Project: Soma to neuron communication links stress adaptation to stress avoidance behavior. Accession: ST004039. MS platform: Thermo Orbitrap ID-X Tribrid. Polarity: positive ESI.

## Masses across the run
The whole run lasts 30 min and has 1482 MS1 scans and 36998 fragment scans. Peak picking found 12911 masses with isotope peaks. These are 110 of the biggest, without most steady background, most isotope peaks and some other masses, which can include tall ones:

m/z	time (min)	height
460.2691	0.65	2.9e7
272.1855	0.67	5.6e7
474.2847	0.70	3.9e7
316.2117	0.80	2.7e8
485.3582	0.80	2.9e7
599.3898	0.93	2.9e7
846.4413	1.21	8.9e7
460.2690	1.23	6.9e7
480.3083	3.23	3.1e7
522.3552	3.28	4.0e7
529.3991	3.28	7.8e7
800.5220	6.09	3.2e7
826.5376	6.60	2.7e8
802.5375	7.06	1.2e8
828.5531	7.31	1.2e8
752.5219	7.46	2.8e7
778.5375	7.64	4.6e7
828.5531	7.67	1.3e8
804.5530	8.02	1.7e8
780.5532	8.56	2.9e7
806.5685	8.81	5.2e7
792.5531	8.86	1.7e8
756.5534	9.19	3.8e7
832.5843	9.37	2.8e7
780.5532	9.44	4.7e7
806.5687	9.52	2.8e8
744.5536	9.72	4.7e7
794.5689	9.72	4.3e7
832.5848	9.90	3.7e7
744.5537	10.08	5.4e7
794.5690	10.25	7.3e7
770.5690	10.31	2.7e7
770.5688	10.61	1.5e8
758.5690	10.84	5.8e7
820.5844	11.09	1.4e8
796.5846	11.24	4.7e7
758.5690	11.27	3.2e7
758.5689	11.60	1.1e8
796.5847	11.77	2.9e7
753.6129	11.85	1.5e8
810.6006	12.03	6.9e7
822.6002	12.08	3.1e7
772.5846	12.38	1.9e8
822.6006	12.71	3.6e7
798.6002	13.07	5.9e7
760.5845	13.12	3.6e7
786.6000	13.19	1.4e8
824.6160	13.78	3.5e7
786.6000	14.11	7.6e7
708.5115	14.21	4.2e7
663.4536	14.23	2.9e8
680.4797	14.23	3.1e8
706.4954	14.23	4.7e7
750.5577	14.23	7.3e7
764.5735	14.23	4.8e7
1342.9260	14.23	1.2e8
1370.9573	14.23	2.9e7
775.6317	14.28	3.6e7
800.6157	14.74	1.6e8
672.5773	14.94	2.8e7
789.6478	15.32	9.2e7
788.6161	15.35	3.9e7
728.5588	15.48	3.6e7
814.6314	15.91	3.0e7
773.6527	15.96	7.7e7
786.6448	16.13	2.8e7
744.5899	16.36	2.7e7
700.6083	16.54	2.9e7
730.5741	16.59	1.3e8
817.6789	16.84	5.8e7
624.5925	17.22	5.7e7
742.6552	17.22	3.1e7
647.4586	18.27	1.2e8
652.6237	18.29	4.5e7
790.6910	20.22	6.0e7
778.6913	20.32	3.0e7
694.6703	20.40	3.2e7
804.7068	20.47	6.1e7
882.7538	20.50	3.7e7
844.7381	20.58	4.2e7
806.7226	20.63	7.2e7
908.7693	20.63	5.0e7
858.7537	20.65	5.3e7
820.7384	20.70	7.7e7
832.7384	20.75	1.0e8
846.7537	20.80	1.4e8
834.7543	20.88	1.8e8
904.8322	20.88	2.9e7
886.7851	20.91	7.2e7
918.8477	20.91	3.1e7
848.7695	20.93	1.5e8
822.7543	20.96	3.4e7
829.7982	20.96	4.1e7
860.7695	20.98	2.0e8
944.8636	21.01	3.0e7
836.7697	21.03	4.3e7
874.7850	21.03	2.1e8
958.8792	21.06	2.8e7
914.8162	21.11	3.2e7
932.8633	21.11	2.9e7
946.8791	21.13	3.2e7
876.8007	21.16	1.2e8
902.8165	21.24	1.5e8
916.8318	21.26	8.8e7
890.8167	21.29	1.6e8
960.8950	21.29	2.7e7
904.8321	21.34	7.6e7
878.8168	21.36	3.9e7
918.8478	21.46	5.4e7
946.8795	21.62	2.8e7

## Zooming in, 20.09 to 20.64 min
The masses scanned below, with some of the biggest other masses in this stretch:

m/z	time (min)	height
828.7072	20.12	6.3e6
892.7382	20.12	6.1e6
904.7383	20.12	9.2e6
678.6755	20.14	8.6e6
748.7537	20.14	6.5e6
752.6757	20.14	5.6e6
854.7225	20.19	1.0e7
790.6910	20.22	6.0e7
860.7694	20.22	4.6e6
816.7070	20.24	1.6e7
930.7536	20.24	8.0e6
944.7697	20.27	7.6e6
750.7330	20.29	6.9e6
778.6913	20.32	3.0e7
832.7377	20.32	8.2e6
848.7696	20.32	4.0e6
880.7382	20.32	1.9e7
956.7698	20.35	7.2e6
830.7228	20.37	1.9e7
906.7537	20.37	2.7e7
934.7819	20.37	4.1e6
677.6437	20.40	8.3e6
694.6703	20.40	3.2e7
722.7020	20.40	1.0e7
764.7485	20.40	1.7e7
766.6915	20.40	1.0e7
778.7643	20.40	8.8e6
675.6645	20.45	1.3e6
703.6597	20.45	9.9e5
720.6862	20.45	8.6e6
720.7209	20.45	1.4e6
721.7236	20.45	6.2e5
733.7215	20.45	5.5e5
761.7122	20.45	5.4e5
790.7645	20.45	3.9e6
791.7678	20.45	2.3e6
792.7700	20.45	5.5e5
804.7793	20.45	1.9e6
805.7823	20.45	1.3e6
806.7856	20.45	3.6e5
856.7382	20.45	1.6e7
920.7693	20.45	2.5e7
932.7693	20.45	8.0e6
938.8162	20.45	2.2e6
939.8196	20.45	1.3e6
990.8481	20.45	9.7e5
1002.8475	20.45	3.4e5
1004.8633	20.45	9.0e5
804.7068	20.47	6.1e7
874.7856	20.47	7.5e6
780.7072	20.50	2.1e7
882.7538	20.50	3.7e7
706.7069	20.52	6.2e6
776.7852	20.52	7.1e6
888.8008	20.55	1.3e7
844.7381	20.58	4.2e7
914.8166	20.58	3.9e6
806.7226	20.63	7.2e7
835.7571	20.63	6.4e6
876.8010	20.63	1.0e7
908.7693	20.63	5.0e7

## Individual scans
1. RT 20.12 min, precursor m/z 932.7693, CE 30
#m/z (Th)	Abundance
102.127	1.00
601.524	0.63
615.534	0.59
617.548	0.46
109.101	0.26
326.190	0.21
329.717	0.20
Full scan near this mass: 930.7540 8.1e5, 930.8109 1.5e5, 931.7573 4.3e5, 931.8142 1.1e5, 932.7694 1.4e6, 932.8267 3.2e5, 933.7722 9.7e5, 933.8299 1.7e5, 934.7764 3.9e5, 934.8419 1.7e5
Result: Best ion formula, uncertain: C60H102NO6+. This scan alone may not settle the call. Confidence 0.77.
Peak formulas, by exact mass: m/z 617.548 C40H73O4+; m/z 615.534 C40H71O4+; m/z 326.190 C24H24N+; m/z 109.101 C8H13+

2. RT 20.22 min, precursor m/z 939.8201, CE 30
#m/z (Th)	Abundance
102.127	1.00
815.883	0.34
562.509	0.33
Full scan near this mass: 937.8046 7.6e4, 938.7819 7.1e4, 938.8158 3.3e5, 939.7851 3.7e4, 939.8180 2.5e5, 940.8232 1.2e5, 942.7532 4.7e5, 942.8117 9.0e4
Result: Best ion formula, uncertain: C60H108NO6+. What was isolated is the M+1 isotope of that ion. Confidence 0.69.

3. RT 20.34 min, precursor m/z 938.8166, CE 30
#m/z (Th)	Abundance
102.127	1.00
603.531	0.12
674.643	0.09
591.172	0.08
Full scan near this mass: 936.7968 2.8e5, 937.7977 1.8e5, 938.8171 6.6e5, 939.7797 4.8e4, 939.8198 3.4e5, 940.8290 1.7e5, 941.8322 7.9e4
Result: Ion formula C60H108NO6+; adduct and structure open. Confidence 0.92.
Peak formulas, by exact mass: m/z 674.643 C44H84NO3+

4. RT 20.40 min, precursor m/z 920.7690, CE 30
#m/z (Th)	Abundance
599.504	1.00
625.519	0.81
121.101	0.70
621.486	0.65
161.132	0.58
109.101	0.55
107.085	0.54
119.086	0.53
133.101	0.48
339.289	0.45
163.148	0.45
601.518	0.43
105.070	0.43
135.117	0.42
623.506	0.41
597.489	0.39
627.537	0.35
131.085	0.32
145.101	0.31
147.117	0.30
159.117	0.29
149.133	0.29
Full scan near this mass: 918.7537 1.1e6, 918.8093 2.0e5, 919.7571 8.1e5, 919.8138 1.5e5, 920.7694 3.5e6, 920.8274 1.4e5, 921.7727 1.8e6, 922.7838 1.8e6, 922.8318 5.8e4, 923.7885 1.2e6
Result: Ion formula C59H102NO6+; adduct and structure open. Confidence 1.00.
Peak formulas, by exact mass: m/z 627.537 C44H69NO+•; m/z 625.519 C41H69O4+; m/z 621.486 C41H65O4+; m/z 601.518 C39H69O4+; m/z 599.504 C39H67O4+; m/z 339.289 C21H39O3+; m/z 163.148 C12H19+; m/z 161.132 C12H17+; m/z 159.117 C12H15+; m/z 149.133 C11H17+; m/z 147.117 C11H15+; m/z 145.101 C11H13+; m/z 135.117 C10H15+; m/z 133.101 C10H13+; m/z 131.085 C10H11+; m/z 121.101 C9H13+; m/z 119.086 C9H11+; m/z 109.101 C8H13+; m/z 107.085 C8H11+; m/z 105.070 C8H9+

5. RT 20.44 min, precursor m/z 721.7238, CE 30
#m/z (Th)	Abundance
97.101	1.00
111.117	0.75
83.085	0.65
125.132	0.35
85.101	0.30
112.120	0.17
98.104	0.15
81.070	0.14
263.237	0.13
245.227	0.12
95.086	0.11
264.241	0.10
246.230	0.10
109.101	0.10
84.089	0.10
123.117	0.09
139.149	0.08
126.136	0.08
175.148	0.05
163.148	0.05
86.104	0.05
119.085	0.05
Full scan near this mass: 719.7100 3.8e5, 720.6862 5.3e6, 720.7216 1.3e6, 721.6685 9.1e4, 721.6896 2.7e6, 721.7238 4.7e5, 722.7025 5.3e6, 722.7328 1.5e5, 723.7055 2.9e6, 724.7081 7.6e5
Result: A weak lead: Cer 47:0;O3, C47H95NO4, [M+H-H2O]+. What was isolated is the M+1 isotope of that ion. Confidence 0.62. The spectrum may be mixed.

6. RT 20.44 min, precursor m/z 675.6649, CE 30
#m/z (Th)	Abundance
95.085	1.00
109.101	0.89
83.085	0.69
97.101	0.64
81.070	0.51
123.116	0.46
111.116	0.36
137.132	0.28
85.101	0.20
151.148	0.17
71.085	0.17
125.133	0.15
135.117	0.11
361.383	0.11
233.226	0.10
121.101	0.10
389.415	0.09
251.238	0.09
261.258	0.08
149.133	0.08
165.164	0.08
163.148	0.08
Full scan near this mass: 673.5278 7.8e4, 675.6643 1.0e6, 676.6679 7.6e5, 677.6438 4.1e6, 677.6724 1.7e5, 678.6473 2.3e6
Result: Best ion formula, uncertain: C45H87O3+. This ion alone may not settle the call. Confidence 0.66.
Peak formulas, by exact mass: m/z 361.383 C26H49+; m/z 261.258 C19H33+; m/z 233.226 C17H29+; m/z 165.164 C12H21+; m/z 163.148 C12H19+; m/z 151.148 C11H19+; m/z 149.133 C11H17+; m/z 137.132 C10H17+; m/z 135.117 C10H15+; m/z 125.133 C9H17+; m/z 123.116 C9H15+; m/z 121.101 C9H13+; m/z 111.116 C8H15+; m/z 109.101 C8H13+; m/z 97.101 C7H13+; m/z 95.085 C7H11+; m/z 85.101 C6H13+; m/z 83.085 C6H11+; m/z 81.070 C6H9+; m/z 71.085 C5H11+

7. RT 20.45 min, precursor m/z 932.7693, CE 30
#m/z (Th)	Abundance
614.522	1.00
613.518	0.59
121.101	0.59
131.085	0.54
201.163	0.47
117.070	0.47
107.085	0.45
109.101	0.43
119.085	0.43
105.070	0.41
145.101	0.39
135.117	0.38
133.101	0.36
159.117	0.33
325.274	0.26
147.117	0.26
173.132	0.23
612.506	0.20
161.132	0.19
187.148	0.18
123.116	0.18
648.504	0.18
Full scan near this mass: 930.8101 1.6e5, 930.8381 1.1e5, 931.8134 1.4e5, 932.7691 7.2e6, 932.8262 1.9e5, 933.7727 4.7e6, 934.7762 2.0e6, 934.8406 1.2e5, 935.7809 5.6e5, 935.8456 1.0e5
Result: Ion formula C60H102NO6+; adduct and structure open. Confidence 0.97. Class: Glycerolipids.
Peak formulas, by exact mass: m/z 613.518 C40H69O4+; m/z 201.163 C15H21+; m/z 187.148 C14H19+; m/z 173.132 C13H17+; m/z 161.132 C12H17+; m/z 159.117 C12H15+; m/z 147.117 C11H15+; m/z 145.101 C11H13+; m/z 135.117 C10H15+; m/z 133.101 C10H13+; m/z 131.085 C10H11+; m/z 123.116 C9H15+; m/z 121.101 C9H13+; m/z 119.085 C9H11+; m/z 117.070 C9H9+; m/z 109.101 C8H13+; m/z 107.085 C8H11+; m/z 105.070 C8H9+

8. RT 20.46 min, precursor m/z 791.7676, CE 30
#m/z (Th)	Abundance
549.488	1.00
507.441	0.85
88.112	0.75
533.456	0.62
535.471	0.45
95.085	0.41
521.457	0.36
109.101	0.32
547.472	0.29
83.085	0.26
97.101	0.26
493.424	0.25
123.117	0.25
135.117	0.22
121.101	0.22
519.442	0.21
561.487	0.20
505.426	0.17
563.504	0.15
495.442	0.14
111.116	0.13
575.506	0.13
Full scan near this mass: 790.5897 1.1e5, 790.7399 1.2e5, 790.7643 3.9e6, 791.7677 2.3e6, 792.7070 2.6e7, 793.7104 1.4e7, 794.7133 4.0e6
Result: By mass alone: 135.117 C10H15+, 123.117 C9H15+, 121.101 C9H13+, 111.116 C8H15+, 109.101 C8H13+, 97.101 C7H13+, 95.085 C7H11+, 88.112 C5H14N+, 83.085 C6H11+.

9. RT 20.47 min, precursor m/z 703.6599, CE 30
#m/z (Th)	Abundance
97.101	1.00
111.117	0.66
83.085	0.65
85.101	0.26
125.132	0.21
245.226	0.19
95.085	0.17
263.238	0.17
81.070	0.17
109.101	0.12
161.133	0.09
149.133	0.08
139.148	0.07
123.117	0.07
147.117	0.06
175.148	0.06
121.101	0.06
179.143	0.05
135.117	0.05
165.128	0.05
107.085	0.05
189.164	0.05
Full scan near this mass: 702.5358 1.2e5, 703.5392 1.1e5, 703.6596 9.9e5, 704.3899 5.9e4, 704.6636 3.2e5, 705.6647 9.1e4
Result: Best ion formula, uncertain: C46H87O4+.
Peak formulas, by exact mass: m/z 245.226 C18H29+; m/z 189.164 C14H21+; m/z 179.143 C12H19O+; m/z 175.148 C13H19+; m/z 161.133 C12H17+; m/z 149.133 C11H17+; m/z 147.117 C11H15+; m/z 139.148 C10H19+; m/z 135.117 C10H15+; m/z 125.132 C9H17+; m/z 123.117 C9H15+; m/z 121.101 C9H13+; m/z 111.117 C8H15+; m/z 109.101 C8H13+; m/z 107.085 C8H11+; m/z 97.101 C7H13+; m/z 95.085 C7H11+; m/z 85.101 C6H13+; m/z 83.085 C6H11+; m/z 81.070 C6H9+

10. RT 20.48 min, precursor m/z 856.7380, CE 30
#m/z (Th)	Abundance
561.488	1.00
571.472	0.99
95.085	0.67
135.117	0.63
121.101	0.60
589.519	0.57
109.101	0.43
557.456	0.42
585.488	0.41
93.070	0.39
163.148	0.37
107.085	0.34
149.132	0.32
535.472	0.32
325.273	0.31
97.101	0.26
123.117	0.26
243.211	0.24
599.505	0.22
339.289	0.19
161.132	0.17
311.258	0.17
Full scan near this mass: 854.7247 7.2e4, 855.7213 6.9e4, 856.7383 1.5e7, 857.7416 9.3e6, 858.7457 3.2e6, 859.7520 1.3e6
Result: [M+NH4]+ of TG 51:5, C54H94O6 (rule-based lipid annotation).
Peak formulas, by exact mass: m/z 589.519 C38H69O4+; m/z 585.488 C38H65O4+; m/z 571.472 C37H63O4+; m/z 561.488 C36H65O4+; m/z 557.456 C36H61O4+; m/z 535.472 C34H63O4+; m/z 339.289 C21H39O3+; m/z 325.273 C20H37O3+; m/z 311.258 C19H35O3+; m/z 243.211 C18H27+; m/z 163.148 C12H19+; m/z 161.132 C12H17+; m/z 149.132 C11H17+; m/z 135.117 C10H15+; m/z 123.117 C9H15+; m/z 121.101 C9H13+; m/z 109.101 C8H13+; m/z 107.085 C8H11+; m/z 97.101 C7H13+; m/z 95.085 C7H11+; m/z 93.070 C7H9+

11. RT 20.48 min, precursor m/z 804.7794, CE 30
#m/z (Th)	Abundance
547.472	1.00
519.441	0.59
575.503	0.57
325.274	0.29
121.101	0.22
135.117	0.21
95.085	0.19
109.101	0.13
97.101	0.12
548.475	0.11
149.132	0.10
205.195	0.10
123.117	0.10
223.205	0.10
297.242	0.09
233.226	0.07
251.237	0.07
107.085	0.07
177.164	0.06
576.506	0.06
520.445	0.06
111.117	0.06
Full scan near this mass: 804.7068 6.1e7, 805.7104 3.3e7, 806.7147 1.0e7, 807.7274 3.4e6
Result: By mass alone: 149.132 C11H17+, 135.117 C10H15+, 123.117 C9H15+, 121.101 C9H13+, 111.117 C8H15+, 109.101 C8H13+, 107.085 C8H11+, 97.101 C7H13+, 95.085 C7H11+. The spectrum may be mixed.

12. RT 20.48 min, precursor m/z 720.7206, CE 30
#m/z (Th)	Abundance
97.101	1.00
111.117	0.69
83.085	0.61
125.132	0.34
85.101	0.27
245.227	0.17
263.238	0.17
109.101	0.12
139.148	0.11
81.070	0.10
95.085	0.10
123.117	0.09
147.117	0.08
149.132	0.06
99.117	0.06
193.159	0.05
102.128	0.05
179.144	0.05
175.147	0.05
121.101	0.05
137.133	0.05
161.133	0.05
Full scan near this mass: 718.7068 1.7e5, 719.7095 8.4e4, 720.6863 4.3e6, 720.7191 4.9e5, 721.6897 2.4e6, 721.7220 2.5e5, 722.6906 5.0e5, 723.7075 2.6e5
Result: Likely the lipid Cer 47:0;O3 (C47H95NO4, [M+H-H2O]+). This scan alone may not settle the call. Confidence 0.71. The spectrum may be mixed.
Peak formulas, by exact mass: m/z 245.227 C18H29+; m/z 175.147 C13H19+; m/z 161.133 C12H17+; m/z 149.132 C11H17+; m/z 147.117 C11H15+; m/z 139.148 C10H19+; m/z 125.132 C9H17+; m/z 123.117 C9H15+; m/z 121.101 C9H13+; m/z 111.117 C8H15+; m/z 109.101 C8H13+; m/z 102.128 C6H16N+; m/z 99.117 C7H15+; m/z 97.101 C7H13+; m/z 95.085 C7H11+; m/z 85.101 C6H13+; m/z 83.085 C6H11+; m/z 81.070 C6H9+

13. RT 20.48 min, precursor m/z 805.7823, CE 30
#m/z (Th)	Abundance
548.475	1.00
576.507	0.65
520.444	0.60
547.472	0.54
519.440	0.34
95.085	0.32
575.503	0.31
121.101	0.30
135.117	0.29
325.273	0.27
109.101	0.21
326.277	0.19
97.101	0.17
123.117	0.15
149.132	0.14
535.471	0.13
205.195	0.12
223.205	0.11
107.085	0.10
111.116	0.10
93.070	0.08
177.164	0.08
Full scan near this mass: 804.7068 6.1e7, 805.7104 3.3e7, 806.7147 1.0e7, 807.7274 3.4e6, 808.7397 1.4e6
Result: By mass alone: 149.132 C11H17+, 135.117 C10H15+, 123.117 C9H15+, 121.101 C9H13+, 111.116 C8H15+, 109.101 C8H13+, 107.085 C8H11+, 97.101 C7H13+, 95.085 C7H11+, 93.070 C7H9+. The spectrum may be mixed.

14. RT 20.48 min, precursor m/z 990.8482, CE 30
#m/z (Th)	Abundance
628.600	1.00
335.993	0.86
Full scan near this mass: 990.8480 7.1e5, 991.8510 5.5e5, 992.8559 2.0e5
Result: Best ion formula, uncertain: C64H112NO6+. This scan alone may not settle the call. Confidence 0.70.
Peak formulas, by exact mass: m/z 628.600 C42H78NO2+

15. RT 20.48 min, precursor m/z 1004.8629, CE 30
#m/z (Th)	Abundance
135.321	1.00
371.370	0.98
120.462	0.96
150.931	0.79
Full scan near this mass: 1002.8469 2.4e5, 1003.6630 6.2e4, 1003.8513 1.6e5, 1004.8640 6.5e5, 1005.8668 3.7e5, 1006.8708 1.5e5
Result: Best ion formula, uncertain: C65H114NO6+. This scan alone may not settle the call. Much of the strong signal is not assigned to this ion.

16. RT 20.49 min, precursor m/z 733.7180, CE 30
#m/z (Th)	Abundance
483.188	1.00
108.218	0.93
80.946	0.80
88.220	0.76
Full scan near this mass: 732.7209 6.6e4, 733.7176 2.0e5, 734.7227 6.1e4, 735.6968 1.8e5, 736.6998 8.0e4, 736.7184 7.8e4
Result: Best ion formula, uncertain: C47H93N2O3+. This ion alone may not settle the call. Much of the strong signal is not assigned to this ion.

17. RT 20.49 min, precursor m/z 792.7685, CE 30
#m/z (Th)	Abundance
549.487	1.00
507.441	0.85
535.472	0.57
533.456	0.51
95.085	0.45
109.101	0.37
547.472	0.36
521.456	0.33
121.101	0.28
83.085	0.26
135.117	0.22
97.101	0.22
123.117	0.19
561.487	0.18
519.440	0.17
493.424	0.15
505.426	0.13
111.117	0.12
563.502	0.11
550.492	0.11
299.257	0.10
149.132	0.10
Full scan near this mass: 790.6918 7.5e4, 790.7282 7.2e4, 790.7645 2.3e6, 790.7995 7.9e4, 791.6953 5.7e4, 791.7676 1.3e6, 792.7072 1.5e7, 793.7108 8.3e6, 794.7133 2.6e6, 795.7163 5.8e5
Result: By mass alone: 149.132 C11H17+, 135.117 C10H15+, 123.117 C9H15+, 121.101 C9H13+, 111.117 C8H15+, 109.101 C8H13+, 97.101 C7H13+, 95.085 C7H11+, 83.085 C6H11+. The spectrum may be mixed.

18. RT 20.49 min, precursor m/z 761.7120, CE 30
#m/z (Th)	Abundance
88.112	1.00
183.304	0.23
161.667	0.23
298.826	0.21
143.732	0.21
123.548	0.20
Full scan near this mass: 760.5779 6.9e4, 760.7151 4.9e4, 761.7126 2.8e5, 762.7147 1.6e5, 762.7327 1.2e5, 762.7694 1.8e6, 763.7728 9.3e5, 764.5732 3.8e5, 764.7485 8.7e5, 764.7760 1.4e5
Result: Best ion formula, uncertain: C48H93N2O4+. This ion alone may not settle the call. Much of the strong signal is not assigned to this ion.

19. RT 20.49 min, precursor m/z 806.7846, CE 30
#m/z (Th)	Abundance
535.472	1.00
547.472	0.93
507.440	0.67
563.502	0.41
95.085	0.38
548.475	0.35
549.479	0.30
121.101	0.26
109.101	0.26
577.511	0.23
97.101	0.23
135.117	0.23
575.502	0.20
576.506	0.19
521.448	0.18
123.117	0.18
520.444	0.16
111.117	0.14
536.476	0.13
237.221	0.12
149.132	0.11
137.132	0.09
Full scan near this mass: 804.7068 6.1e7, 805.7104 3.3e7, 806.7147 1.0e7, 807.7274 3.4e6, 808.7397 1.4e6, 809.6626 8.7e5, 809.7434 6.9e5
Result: By mass alone: 149.132 C11H17+, 137.132 C10H17+, 135.117 C10H15+, 123.117 C9H15+, 121.101 C9H13+, 111.117 C8H15+, 109.101 C8H13+, 97.101 C7H13+, 95.085 C7H11+. The spectrum may be mixed.

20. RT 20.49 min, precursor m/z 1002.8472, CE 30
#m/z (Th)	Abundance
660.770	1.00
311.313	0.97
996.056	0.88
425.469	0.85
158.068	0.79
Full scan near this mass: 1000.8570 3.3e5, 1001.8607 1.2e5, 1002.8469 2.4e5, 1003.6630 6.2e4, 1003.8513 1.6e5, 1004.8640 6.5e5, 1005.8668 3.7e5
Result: Best ion formula, uncertain: C65H112NO6+. This scan alone may not settle the call. Much of the strong signal is not assigned to this ion.

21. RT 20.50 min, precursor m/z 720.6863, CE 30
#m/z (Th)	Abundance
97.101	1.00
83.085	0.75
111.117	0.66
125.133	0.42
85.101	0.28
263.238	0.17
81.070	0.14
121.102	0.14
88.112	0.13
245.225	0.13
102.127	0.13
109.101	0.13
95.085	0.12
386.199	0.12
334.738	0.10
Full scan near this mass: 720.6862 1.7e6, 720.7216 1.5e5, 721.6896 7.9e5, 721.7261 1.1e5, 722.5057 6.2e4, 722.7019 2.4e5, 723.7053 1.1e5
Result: Ion formula C46H90NO4+; adduct and structure open. Confidence 0.95.
Peak formulas, by exact mass: m/z 245.225 C18H29+; m/z 125.133 C9H17+; m/z 121.102 C9H13+; m/z 111.117 C8H15+; m/z 109.101 C8H13+; m/z 97.101 C7H13+; m/z 95.085 C7H11+; m/z 85.101 C6H13+; m/z 83.085 C6H11+; m/z 81.070 C6H9+

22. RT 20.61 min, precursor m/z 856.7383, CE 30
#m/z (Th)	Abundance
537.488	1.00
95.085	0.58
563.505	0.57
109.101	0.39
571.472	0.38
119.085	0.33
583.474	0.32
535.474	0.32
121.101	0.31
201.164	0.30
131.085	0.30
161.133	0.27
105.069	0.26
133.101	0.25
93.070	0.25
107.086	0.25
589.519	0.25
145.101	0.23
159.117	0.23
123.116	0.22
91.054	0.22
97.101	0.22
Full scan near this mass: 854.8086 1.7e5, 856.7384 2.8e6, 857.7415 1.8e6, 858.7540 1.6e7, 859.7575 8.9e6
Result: Ion formula C54H98NO6+; adduct and structure open. Confidence 0.99. Class: Glycerolipids.
Peak formulas, by exact mass: m/z 589.519 C38H69O4+; m/z 571.472 C37H63O4+; m/z 563.505 C39H65NO+•; m/z 537.488 C34H65O4+; m/z 535.474 C37H61NO+•; m/z 201.164 C15H21+; m/z 161.133 C12H17+; m/z 159.117 C12H15+; m/z 145.101 C11H13+; m/z 133.101 C10H13+; m/z 131.085 C10H11+; m/z 123.116 C9H15+; m/z 121.101 C9H13+; m/z 119.085 C9H11+; m/z 109.101 C8H13+; m/z 107.086 C8H11+; m/z 105.069 C8H9+; m/z 97.101 C7H13+; m/z 95.085 C7H11+; m/z 93.070 C7H9+; m/z 91.054 C7H7+

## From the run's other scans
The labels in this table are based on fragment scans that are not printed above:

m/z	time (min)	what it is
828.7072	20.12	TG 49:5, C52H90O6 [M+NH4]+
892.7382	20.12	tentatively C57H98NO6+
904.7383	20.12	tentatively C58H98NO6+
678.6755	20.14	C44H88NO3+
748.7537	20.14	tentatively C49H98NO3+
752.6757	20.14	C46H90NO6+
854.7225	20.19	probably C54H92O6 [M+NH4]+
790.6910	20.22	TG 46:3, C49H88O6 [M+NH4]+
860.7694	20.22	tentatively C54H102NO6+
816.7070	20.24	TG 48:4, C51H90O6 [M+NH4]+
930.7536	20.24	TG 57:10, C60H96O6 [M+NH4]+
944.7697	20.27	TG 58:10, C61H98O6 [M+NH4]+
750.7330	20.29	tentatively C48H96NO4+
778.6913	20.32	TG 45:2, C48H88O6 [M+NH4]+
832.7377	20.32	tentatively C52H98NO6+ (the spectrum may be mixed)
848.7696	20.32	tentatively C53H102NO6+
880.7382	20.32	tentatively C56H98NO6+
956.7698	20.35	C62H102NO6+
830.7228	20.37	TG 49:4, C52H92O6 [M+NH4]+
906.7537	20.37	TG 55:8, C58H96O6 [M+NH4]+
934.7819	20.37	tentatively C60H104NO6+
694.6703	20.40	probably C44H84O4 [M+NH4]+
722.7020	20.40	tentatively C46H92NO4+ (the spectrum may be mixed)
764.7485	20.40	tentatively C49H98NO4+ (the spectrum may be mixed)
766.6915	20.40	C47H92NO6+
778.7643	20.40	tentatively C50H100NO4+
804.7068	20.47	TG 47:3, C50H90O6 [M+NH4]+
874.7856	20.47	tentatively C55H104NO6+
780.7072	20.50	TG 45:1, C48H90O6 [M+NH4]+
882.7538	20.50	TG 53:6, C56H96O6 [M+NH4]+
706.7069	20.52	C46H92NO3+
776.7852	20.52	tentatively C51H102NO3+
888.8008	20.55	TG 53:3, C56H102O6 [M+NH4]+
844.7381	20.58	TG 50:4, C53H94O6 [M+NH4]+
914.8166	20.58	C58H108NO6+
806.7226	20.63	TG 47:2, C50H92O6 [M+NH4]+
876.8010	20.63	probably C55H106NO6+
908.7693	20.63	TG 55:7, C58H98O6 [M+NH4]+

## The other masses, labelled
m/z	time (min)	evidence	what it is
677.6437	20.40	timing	probably [M+H]+ of the molecule that gives 694.6703 (C44H84O4)
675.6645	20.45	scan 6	tentatively C45H87O3+
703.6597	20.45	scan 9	tentatively C46H87O4+
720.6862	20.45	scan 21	C46H90NO4+
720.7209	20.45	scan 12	likely Cer 47:0;O3, C47H95NO4 [M+H-H2O]+ (the spectrum may be mixed)
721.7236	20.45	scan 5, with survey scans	probably an isotope peak of 720.7209
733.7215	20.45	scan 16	tentatively C47H93N2O3+ (the spectrum may be mixed)
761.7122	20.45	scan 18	tentatively C48H93N2O4+ (the spectrum may be mixed)
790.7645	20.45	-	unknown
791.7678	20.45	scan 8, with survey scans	probably an isotope peak of 790.7645
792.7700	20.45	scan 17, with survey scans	probably an isotope peak of 790.7645
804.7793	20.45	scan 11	unknown
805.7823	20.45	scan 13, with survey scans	probably an isotope peak of 804.7793
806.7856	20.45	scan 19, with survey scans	probably an isotope peak of 804.7793
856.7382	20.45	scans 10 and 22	TG 51:5, C54H94O6 [M+NH4]+
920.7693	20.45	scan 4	C59H102NO6+
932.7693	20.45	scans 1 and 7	tentatively C60H102NO6+
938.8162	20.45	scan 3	C60H108NO6+
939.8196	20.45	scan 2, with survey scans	probably an isotope peak of 938.8162
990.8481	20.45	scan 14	tentatively C64H112NO6+
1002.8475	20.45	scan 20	tentatively C65H112NO6+ (the spectrum may be mixed)
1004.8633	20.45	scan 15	tentatively C65H114NO6+ (the spectrum may be mixed)
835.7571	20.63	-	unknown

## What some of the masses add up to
- At 20.40 min, 2 masses probably come from one molecule, C44H84O4: 694.6703 [M+NH4]+ and 677.6437 [M+H]+.